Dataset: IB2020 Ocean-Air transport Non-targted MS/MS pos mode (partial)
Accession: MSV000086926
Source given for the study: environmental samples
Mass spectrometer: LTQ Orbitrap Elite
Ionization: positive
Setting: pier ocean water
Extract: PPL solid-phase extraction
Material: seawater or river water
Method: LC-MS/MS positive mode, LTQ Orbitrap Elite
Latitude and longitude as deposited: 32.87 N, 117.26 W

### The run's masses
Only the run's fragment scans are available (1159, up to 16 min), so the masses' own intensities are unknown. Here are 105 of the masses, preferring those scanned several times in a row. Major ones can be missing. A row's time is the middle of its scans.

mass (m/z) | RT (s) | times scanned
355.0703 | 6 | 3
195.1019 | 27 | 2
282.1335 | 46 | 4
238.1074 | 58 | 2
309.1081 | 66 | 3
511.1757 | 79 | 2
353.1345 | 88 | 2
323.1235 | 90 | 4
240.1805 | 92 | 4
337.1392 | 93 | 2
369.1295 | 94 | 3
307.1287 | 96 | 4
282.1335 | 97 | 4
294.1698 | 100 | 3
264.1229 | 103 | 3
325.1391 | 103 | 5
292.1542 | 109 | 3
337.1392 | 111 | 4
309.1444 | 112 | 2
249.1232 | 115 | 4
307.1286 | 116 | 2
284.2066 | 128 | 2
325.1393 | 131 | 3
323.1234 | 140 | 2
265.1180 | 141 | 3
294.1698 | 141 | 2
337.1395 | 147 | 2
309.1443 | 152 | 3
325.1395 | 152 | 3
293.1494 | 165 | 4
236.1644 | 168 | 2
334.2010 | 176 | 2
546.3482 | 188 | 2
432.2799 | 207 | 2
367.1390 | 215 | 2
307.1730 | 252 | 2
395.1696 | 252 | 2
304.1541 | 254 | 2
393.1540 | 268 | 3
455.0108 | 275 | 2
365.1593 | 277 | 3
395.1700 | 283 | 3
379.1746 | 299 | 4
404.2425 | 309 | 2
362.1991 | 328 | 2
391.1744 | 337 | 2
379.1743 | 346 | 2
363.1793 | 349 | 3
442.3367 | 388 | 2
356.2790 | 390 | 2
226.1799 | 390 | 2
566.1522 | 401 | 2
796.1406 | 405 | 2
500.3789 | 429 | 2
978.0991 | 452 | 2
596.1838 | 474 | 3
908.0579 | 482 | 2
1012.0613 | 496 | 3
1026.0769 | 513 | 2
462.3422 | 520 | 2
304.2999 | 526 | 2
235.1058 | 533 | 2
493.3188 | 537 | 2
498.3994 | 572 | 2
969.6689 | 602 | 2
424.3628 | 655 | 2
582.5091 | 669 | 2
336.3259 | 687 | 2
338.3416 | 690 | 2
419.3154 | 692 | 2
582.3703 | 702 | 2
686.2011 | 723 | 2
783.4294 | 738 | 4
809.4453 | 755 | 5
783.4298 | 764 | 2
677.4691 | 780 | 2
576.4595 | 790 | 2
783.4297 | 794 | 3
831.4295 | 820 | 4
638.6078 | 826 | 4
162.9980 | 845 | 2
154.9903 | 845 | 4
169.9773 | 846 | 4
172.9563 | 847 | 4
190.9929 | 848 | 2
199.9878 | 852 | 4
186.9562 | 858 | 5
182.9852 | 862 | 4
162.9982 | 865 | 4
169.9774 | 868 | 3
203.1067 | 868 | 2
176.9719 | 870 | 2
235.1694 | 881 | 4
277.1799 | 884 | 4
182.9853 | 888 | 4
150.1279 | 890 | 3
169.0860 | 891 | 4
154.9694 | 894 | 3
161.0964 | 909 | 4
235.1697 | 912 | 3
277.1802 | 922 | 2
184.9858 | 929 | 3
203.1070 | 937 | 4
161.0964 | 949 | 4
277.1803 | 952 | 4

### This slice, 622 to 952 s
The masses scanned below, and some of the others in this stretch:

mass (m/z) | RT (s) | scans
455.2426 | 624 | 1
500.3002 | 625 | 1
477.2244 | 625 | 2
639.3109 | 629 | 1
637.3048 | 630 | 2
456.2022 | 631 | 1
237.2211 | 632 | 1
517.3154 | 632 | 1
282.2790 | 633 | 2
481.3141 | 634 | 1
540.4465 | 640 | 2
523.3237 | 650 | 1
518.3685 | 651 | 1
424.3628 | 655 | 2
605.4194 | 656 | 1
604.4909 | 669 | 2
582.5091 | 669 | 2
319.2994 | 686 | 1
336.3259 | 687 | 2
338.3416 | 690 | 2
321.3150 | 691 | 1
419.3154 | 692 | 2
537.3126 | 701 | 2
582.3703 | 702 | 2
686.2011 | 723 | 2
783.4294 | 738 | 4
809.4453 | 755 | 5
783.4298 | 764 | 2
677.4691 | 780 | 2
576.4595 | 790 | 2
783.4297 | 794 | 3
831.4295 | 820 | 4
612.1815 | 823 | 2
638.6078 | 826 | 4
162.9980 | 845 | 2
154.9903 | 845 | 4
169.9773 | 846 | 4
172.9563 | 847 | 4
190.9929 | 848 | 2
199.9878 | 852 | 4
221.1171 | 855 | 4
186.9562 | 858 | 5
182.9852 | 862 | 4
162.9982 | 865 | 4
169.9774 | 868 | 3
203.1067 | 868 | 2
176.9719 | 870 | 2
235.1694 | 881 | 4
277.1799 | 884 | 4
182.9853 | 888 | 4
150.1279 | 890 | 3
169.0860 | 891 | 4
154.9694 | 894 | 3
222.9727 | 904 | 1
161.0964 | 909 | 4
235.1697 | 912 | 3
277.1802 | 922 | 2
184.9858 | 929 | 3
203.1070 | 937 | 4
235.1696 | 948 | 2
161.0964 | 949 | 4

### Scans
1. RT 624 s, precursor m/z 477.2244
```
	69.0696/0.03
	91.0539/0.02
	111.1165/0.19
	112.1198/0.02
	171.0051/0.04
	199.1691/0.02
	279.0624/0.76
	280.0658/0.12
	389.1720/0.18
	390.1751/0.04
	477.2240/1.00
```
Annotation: [M+Na]+ of C27H34O6; a weak lead is CC(C)C(=O)OCC(C)(C)C(OC(=O)c1ccccc1C(=O)OCc1ccccc1)C(C)C or something close to it. Estimated probability 0.56. Class: Benzene and substituted derivatives.
Peak assignments: 477.2240 C27H34NaO6+ precursor; 389.1720 C23H26NaO4+ (loss of C4H8O2); 279.0624 C15H12NaO4+; 111.1165 C8H15+; 69.0696 C5H9+

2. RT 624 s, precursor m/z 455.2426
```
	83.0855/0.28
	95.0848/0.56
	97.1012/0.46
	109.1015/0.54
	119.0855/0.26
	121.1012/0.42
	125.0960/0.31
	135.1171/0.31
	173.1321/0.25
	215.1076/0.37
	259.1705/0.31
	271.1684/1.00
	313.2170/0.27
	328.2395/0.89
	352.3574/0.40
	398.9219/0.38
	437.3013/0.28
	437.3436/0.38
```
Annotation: Elutes with scan 1, and together they fit one molecule, C27H34O6, as [M+Na]+ there and [M+H]+ here. So this ion is probably C27H35O6+.
Possible structures for C27H34O6 [M+H]+ (probability): CC1CC2C3CCC4=CC(=O)C=CC4(C)C3=CCC2(C)C1(C)C(=O)COC(=O)CCC(=O)O: 0.10; none of these: 0.90
Peak assignments: 271.1684 C18H23O2+; 173.1321 C13H17+; 135.1171 C10H15+; 125.0960 C8H13O+; 121.1012 C9H13+; 119.0855 C9H11+; 109.1015 C8H13+; 97.1012 C7H13+; 95.0848 C7H11+; 83.0855 C6H11+

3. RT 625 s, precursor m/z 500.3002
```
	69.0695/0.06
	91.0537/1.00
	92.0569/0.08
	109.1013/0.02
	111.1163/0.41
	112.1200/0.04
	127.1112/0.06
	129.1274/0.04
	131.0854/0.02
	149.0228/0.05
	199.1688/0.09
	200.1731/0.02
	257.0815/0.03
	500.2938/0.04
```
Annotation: Ion C29H42NO6+, likely [M+NH4]+ of C29H38O6; structure open. Estimated probability 0.93. Class: Benzene and substituted derivatives.
Peak assignments: 500.2938 C29H42NO6+ precursor; 199.1688 C12H23O2+; 149.0228 C8H5O3+; 127.1112 C8H15O+; 111.1163 C8H15+; 91.0537 C7H7+; 69.0695 C5H9+

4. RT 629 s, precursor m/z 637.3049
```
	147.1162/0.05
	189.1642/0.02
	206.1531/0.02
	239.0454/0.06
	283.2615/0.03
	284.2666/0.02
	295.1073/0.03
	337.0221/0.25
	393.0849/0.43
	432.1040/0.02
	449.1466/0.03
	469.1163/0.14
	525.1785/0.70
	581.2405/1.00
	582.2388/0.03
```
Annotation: Best ion formula, uncertain: C33H51O8P2+. Estimated probability 0.58.
Possible structures for C33H50O8P2 [M+H]+ (probability): CC(C)(C)c1ccc(OP2(=O)OCC3(CO2)COP(=O)(Oc2ccc(C(C)(C)C)cc2C(C)(C)C)OC3)c(C(C)(C)C)c1: 0.47; none of these: 0.53
Peak assignments: 581.2405 C29H43O8P2+ (loss of C4H8); 525.1785 C25H35O8P2+; 469.1163 C21H27O8P2+; 393.0849 C15H23O8P2+; 337.0221 C11H15O8P2+; 239.0454 C11H12O4P+; 147.1162 C11H15+

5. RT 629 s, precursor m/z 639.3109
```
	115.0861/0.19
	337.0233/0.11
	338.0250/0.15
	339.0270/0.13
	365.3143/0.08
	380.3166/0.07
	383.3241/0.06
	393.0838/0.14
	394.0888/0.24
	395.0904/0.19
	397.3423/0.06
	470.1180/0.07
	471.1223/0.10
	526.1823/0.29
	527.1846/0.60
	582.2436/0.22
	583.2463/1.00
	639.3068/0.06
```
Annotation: Best ion formula, uncertain: C33H51O8P2+. What was isolated is the M+2 isotope of that ion.

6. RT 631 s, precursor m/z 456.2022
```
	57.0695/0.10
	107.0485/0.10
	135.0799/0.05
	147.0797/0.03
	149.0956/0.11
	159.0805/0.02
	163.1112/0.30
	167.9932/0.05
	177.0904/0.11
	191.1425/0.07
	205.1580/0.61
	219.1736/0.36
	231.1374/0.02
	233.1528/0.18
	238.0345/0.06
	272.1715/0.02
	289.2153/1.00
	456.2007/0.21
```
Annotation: Best ion formula, uncertain: C26H34NO2S2+. Estimated probability 0.74.
Peak assignments: 456.2007 C26H34NO2S2+ precursor; 289.2153 C19H29O2+; 238.0345 C11H12NOS2+; 233.1528 C15H21O2+; 219.1736 C15H23O+; 205.1580 C14H21O+; 191.1425 C13H19O+; 177.0904 C11H13O2+; 167.9932 C7H6NS2+; 163.1112 C11H15O+; 149.0956 C10H13O+; 135.0799 C9H11O+; 107.0485 C7H7O+; 57.0695 C4H9+

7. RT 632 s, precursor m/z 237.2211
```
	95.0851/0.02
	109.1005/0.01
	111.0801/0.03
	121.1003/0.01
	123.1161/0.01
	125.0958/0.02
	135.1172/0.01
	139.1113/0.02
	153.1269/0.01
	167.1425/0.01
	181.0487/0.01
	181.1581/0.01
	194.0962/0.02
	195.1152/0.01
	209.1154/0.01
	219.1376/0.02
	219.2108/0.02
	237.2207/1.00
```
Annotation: Ion C16H29O+, likely [M+H]+ of C16H28O; structure open. Estimated probability 0.89.
Peak assignments: 237.2207 C16H29O+ precursor; 219.2108 C16H27+ (loss of H2O); 181.1581 C12H21O+ (loss of C4H8); 167.1425 C11H19O+ (loss of C5H10); 153.1269 C10H17O+ (loss of C6H12); 139.1113 C9H15O+ (loss of C7H14); 135.1172 C10H15+; 125.0958 C8H13O+; 123.1161 C9H15+; 121.1003 C9H13+; 111.0801 C7H11O+; 109.1005 C8H13+; 95.0851 C7H11+

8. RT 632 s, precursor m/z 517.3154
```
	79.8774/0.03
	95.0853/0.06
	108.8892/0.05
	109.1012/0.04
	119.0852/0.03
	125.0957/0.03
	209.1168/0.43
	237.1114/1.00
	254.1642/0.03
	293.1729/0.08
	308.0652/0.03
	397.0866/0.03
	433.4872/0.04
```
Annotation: The ion is C30H45O7+. Estimated probability 0.99.
Peak assignments: 293.1729 C17H25O4+; 237.1114 C13H17O4+; 209.1168 C12H17O3+; 95.0853 C7H11+

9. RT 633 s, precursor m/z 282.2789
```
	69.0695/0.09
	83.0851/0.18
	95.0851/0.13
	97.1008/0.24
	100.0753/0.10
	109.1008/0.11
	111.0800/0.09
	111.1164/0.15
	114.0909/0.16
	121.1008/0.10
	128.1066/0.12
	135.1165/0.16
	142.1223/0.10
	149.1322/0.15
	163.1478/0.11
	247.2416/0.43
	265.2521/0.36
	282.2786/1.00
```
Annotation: A weak lead: FA 18:1 amide, C18H35NO, [M+H]+. Estimated probability 0.56.
Peak assignments: 282.2786 C18H36NO+ precursor; 265.2521 C18H33O+ (loss of NH3); 247.2416 C18H31+ (loss of H2O + NH3); 149.1322 C11H17+; 142.1223 C8H16NO+; 135.1165 C10H15+; 128.1066 C7H14NO+; 121.1008 C9H13+; 114.0909 C6H12NO+; 111.1164 C8H15+; 111.0800 C7H11O+; 109.1008 C8H13+; 100.0753 C5H10NO+; 97.1008 C7H13+; 95.0851 C7H11+; 83.0851 C6H11+; 69.0695 C5H9+

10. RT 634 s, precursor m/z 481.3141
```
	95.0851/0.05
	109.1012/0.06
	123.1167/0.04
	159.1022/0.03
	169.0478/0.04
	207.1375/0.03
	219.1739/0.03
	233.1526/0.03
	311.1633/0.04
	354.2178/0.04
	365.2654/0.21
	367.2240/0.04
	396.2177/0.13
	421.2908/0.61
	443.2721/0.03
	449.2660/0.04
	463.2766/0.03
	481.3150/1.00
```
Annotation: Neutral losses: C2H4O2 to 421.2908. By mass alone: 123.1167 C9H15+, 109.1012 C8H13+, 95.0851 C7H11+. Formula: undetermined. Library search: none.

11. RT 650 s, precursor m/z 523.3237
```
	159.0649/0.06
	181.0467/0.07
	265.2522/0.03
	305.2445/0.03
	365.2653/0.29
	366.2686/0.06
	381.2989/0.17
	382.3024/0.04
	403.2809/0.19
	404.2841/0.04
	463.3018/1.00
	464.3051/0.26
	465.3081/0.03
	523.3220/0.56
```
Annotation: [M+Na]+ of C27H48O8; a weak lead is 2,3-diacetyloxypropyl 12-acetyloxyoctadecanoate, CCCCCCC(CCCCCCCCCCC(=O)OCC(COC(C)=O)OC(C)=O)OC(C)=O or something close to it. Estimated probability 0.52.
Possible structures for C27H48O8 [M+Na]+ (probability): 2,3-diacetyloxypropyl 12-acetyloxyoctadecanoate, CCCCCCC(CCCCCCCCCCC(=O)OCC(COC(C)=O)OC(C)=O)OC(C)=O: 0.37; 1,3-diacetyloxypropan-2-yl 12-acetyloxyoctadecanoate, CCCCCCC(CCCCCCCCCCC(=O)OC(COC(C)=O)COC(C)=O)OC(C)=O: 0.07; CCCCCCCC(CCCCCCCCCC(=O)OCC(COC(C)=O)OC(C)=O)OC(C)=O: 0.06; 2,3-diacetyloxypropyl 3-acetyloxyoctadecanoate, CCCCCCCCCCCCCCCC(CC(=O)OCC(COC(C)=O)OC(C)=O)OC(C)=O: 0.03; none of these: 0.47
Peak assignments: 523.3220 C27H48NaO8+ precursor; 463.3018 C25H44NaO6+ (loss of C2H4O2); 403.2809 C23H40NaO4+; 381.2989 C23H41O4+; 365.2653 C20H38NaO4+; 181.0467 C7H10NaO4+; 159.0649 C7H11O4+

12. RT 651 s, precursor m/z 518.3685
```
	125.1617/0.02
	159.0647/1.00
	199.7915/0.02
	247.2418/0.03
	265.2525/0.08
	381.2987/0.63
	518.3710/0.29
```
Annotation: Appears at about the same time as scan 11, and the two masses fit one molecule, C27H48O8, as [M+Na]+ there and [M+NH4]+ here. The ion is then C27H52NO8+.
Possible structures for C27H48O8 [M+NH4]+ (probability): 2,3-diacetyloxypropyl 12-acetyloxyoctadecanoate, CCCCCCC(CCCCCCCCCCC(=O)OCC(COC(C)=O)OC(C)=O)OC(C)=O: 0.45; 1,3-diacetyloxypropan-2-yl 12-acetyloxyoctadecanoate, CCCCCCC(CCCCCCCCCCC(=O)OC(COC(C)=O)COC(C)=O)OC(C)=O: 0.07; CCCCCCCC(CCCCCCCCCC(=O)OCC(COC(C)=O)OC(C)=O)OC(C)=O: 0.06; 2,3-diacetyloxypropyl 9-acetyloxyoctadecanoate, CCCCCCCCCC(CCCCCCCC(=O)OCC(COC(C)=O)OC(C)=O)OC(C)=O: 0.04; 1,3-diacetyloxypropan-2-yl 10-acetyloxyoctadecanoate, CCCCCCCCC(CCCCCCCCC(=O)OC(COC(C)=O)COC(C)=O)OC(C)=O: 0.03; none of these: 0.35
Peak assignments: 518.3710 C27H52NO8+ precursor; 381.2987 C23H41O4+; 265.2525 C18H33O+; 159.0647 C7H11O4+

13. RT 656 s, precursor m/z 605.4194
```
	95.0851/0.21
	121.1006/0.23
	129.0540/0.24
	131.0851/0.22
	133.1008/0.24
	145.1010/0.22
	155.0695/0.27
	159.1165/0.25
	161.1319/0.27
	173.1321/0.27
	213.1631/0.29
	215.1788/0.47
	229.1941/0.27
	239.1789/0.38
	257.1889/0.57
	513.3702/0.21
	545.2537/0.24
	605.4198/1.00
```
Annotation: C39H57O5+ fits the precursor's mass; [M+H]+ of C39H56O5. Structure not assigned.
Peak assignments: 605.4198 C39H57O5+ precursor; 513.3702 C36H49O2+ (loss of C3H8O3); 257.1889 C18H25O+; 239.1789 C18H23+; 229.1941 C17H25+; 215.1788 C16H23+; 213.1631 C16H21+; 173.1321 C13H17+; 161.1319 C12H17+; 159.1165 C12H15+; 155.0695 C8H11O3+; 145.1010 C11H13+; 133.1008 C10H13+; 131.0851 C10H11+; 129.0540 C6H9O3+; 121.1006 C9H13+; 95.0851 C7H11+

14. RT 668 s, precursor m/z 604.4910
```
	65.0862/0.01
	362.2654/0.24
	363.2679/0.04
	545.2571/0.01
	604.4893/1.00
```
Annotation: Ion C35H67NNaO5+, likely [M+Na]+ of C35H67NO5; structure open. Estimated probability 0.92. Class: Carboxylic acids and derivatives. This ion alone may not settle the call.
Peak assignments: 604.4893 C35H67NNaO5+ precursor; 362.2654 C20H37NNaO3+

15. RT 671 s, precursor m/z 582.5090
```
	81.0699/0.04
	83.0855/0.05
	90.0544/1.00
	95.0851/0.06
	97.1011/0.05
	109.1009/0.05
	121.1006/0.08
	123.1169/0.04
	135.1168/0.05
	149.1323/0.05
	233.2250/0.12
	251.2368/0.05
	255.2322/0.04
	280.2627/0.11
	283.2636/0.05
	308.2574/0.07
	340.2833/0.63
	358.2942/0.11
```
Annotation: Comes out with scan 14, and the two masses fit one molecule, C35H67NO5, as [M+Na]+ there and [M+H]+ here. The ion is then C35H68NO5+.
Peak assignments: 358.2942 C20H40NO4+; 340.2833 C20H38NO3+; 308.2574 C19H34NO2+; 280.2627 C18H34NO+; 251.2368 C17H31O+; 233.2250 C17H29+; 149.1323 C11H17+; 135.1168 C10H15+; 121.1006 C9H13+; 109.1009 C8H13+; 97.1011 C7H13+; 95.0851 C7H11+; 90.0544 C3H8NO2+; 83.0855 C6H11+; 81.0699 C6H9+

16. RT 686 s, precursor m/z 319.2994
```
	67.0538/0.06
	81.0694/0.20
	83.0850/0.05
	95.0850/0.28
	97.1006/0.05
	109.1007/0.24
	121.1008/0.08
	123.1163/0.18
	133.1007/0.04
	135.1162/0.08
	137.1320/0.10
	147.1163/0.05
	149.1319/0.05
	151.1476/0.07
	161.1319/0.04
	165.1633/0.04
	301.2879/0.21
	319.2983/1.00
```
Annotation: The ion is C22H39O+. Estimated probability 1.00. Class: Fatty Acyls.
Peak assignments: 319.2983 C22H39O+ precursor; 301.2879 C22H37+ (loss of H2O); 165.1633 C12H21+; 161.1319 C12H17+; 151.1476 C11H19+; 149.1319 C11H17+; 147.1163 C11H15+; 137.1320 C10H17+; 135.1162 C10H15+; 133.1007 C10H13+; 123.1163 C9H15+; 121.1008 C9H13+; 109.1007 C8H13+; 97.1006 C7H13+; 95.0850 C7H11+; 83.0850 C6H11+; 81.0694 C6H9+; 67.0538 C5H7+

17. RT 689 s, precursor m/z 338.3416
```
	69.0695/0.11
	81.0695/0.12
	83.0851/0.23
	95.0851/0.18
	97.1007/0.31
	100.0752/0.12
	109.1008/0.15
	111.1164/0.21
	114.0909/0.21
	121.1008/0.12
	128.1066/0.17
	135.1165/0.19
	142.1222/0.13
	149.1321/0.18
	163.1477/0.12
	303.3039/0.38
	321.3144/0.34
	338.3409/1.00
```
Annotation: C22H43NO, seen as [M+H]+: FA 22:1 amide. Belongs to fatty acid amide.
Peak assignments: 338.3409 C22H44NO+ precursor; 321.3144 C22H41O+ (loss of NH3); 303.3039 C22H39+ (loss of H2O + NH3); 163.1477 C12H19+; 149.1321 C11H17+; 142.1222 C8H16NO+; 135.1165 C10H15+; 128.1066 C7H14NO+; 121.1008 C9H13+; 114.0909 C6H12NO+; 111.1164 C8H15+; 109.1008 C8H13+; 100.0752 C5H10NO+; 97.1007 C7H13+; 95.0851 C7H11+; 83.0851 C6H11+; 81.0695 C6H9+

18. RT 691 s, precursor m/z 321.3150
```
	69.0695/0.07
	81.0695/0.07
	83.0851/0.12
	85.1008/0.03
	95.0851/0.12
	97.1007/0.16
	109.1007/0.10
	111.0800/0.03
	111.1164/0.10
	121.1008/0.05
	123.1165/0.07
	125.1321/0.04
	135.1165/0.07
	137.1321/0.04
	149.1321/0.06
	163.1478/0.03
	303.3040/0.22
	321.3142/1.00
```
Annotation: Appears at about the same time as scan 17, and the two masses fit one molecule, C22H43NO, as [M+H]+ there and [M+H-NH3]+ here. That would make the ion C22H41O+.
Peak assignments: 321.3142 C22H41O+ precursor; 303.3040 C22H39+ (loss of H2O); 163.1478 C12H19+; 149.1321 C11H17+; 137.1321 C10H17+; 135.1165 C10H15+; 125.1321 C9H17+; 123.1165 C9H15+; 121.1008 C9H13+; 111.1164 C8H15+; 111.0800 C7H11O+; 109.1007 C8H13+; 97.1007 C7H13+; 95.0851 C7H11+; 85.1008 C6H13+; 83.0851 C6H11+; 81.0695 C6H9+; 69.0695 C5H9+

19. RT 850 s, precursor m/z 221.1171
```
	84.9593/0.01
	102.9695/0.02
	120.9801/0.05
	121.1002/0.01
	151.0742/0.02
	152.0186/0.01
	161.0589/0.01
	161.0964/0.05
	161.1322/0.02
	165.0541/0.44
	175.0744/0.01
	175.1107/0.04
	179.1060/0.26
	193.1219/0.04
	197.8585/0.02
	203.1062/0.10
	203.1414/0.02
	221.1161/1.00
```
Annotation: Ion C13H17O3+, likely [M+H]+ of C13H16O3; structure open. Estimated probability 0.78.
Peak assignments: 221.1161 C13H17O3+ precursor; 203.1062 C13H15O2+ (loss of H2O); 193.1219 C12H17O2+ (loss of CO); 179.1060 C11H15O2+ (loss of C2H2O); 175.1107 C12H15O+ (loss of CH2O2); 165.0541 C9H9O3+ (loss of C4H8); 161.0964 C11H13O+ (loss of C2H4O2)

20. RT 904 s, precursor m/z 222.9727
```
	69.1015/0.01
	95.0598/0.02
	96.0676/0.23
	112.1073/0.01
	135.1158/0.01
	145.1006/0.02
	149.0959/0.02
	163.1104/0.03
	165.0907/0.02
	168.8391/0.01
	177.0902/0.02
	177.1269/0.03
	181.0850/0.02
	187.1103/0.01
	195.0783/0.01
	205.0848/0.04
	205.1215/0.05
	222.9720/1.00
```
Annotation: Formula: undetermined. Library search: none.

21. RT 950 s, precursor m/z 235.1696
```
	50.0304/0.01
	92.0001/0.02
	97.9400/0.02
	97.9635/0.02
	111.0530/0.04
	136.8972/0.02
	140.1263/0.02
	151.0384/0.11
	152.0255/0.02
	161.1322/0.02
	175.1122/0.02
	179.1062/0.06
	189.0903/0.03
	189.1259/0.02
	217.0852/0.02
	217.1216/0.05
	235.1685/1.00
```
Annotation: Best ion formula, uncertain: C15H23O2+. A better scan would help confirm this.

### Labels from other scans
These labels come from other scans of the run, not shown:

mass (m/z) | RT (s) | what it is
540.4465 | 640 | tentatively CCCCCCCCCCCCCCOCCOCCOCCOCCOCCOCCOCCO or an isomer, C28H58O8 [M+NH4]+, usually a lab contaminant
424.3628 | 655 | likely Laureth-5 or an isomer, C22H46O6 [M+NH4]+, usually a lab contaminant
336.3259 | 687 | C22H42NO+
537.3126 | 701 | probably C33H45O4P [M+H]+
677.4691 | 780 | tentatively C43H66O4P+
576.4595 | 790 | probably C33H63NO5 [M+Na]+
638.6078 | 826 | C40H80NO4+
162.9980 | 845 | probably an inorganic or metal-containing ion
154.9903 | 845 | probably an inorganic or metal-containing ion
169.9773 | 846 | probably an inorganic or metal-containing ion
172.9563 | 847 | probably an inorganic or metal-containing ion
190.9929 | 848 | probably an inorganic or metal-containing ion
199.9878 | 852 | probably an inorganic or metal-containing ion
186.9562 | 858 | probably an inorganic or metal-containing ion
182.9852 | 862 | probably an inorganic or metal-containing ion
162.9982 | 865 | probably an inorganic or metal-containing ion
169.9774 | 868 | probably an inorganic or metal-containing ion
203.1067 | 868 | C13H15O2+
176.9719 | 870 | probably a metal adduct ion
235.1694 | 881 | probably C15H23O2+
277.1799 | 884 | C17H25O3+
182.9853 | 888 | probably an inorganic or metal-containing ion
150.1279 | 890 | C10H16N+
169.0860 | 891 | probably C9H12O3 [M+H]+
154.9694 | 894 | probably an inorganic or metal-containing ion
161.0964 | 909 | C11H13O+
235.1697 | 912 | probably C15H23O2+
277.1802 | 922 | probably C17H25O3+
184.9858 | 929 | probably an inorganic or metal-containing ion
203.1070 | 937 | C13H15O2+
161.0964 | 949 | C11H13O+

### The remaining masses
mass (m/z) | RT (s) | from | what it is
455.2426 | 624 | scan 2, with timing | probably [M+H]+ of the molecule that gives 477.2244 (C27H34O6), usually a lab contaminant
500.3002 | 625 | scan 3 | probably C29H38O6 [M+NH4]+
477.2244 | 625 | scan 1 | tentatively CC(C)C(=O)OCC(C)(C)C(OC(=O)c1ccccc1C(=O)OCc1ccccc1)C(C)C or an isomer, C27H34O6 [M+Na]+, usually a lab contaminant
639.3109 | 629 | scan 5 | perhaps an isotope peak of C33H51O8P2+
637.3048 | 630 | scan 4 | tentatively C33H51O8P2+
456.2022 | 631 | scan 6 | tentatively C26H34NO2S2+
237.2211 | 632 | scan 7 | probably C16H28O [M+H]+
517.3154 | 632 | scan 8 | C30H45O7+
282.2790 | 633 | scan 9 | tentatively FA 18:1 amide, C18H35NO [M+H]+, usually a lab contaminant
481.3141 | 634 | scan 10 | unlabelled
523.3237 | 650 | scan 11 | tentatively 2,3-diacetyloxypropyl 12-acetyloxyoctadecanoate or an isomer, C27H48O8 [M+Na]+
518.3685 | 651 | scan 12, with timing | probably [M+NH4]+ of the molecule that gives 523.3237 (C27H48O8)
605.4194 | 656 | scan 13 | probably C39H56O5 [M+H]+
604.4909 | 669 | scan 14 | probably C35H67NO5 [M+Na]+
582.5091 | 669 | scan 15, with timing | probably [M+H]+ of the molecule that gives 604.4909 (C35H67NO5)
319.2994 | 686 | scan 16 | C22H39O+
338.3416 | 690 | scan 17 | putatively FA 22:1 amide, C22H43NO [M+H]+, usually a lab contaminant
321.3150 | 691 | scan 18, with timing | probably [M+H-NH3]+ of the molecule that gives 338.3416 (putatively FA 22:1 amide), usually a lab contaminant
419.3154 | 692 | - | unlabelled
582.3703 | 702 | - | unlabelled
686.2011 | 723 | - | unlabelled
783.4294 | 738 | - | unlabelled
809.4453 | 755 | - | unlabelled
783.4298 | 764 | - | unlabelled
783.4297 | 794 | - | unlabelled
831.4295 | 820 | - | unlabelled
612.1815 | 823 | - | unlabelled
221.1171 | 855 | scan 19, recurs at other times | probably C13H16O3 [M+H]+ (perhaps background, or a peak's tail)
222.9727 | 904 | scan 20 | unlabelled
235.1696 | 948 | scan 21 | tentatively C15H23O2+

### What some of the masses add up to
- At 625 s, 2 masses probably come from one molecule, tentatively CC(C)C(=O)OCC(C)(C)C(OC(=O)c1ccccc1C(=O)OCc1ccccc1)C(C)C or an isomer (C27H34O6), usually a lab contaminant: 477.2244 [M+Na]+ and 455.2426 [M+H]+.
- At 650 s, 2 masses probably come from one molecule, tentatively 2,3-diacetyloxypropyl 12-acetyloxyoctadecanoate or an isomer (C27H48O8): 523.3237 [M+Na]+ and 518.3685 [M+NH4]+.
- At 669 s, 2 masses probably come from one molecule, C35H67NO5: 604.4909 [M+Na]+ and 582.5091 [M+H]+.
- At 690 s, 2 masses probably come from one molecule, putatively FA 22:1 amide (C22H43NO), usually a lab contaminant: 338.3416 [M+H]+ and 321.3150 [M+H-NH3]+.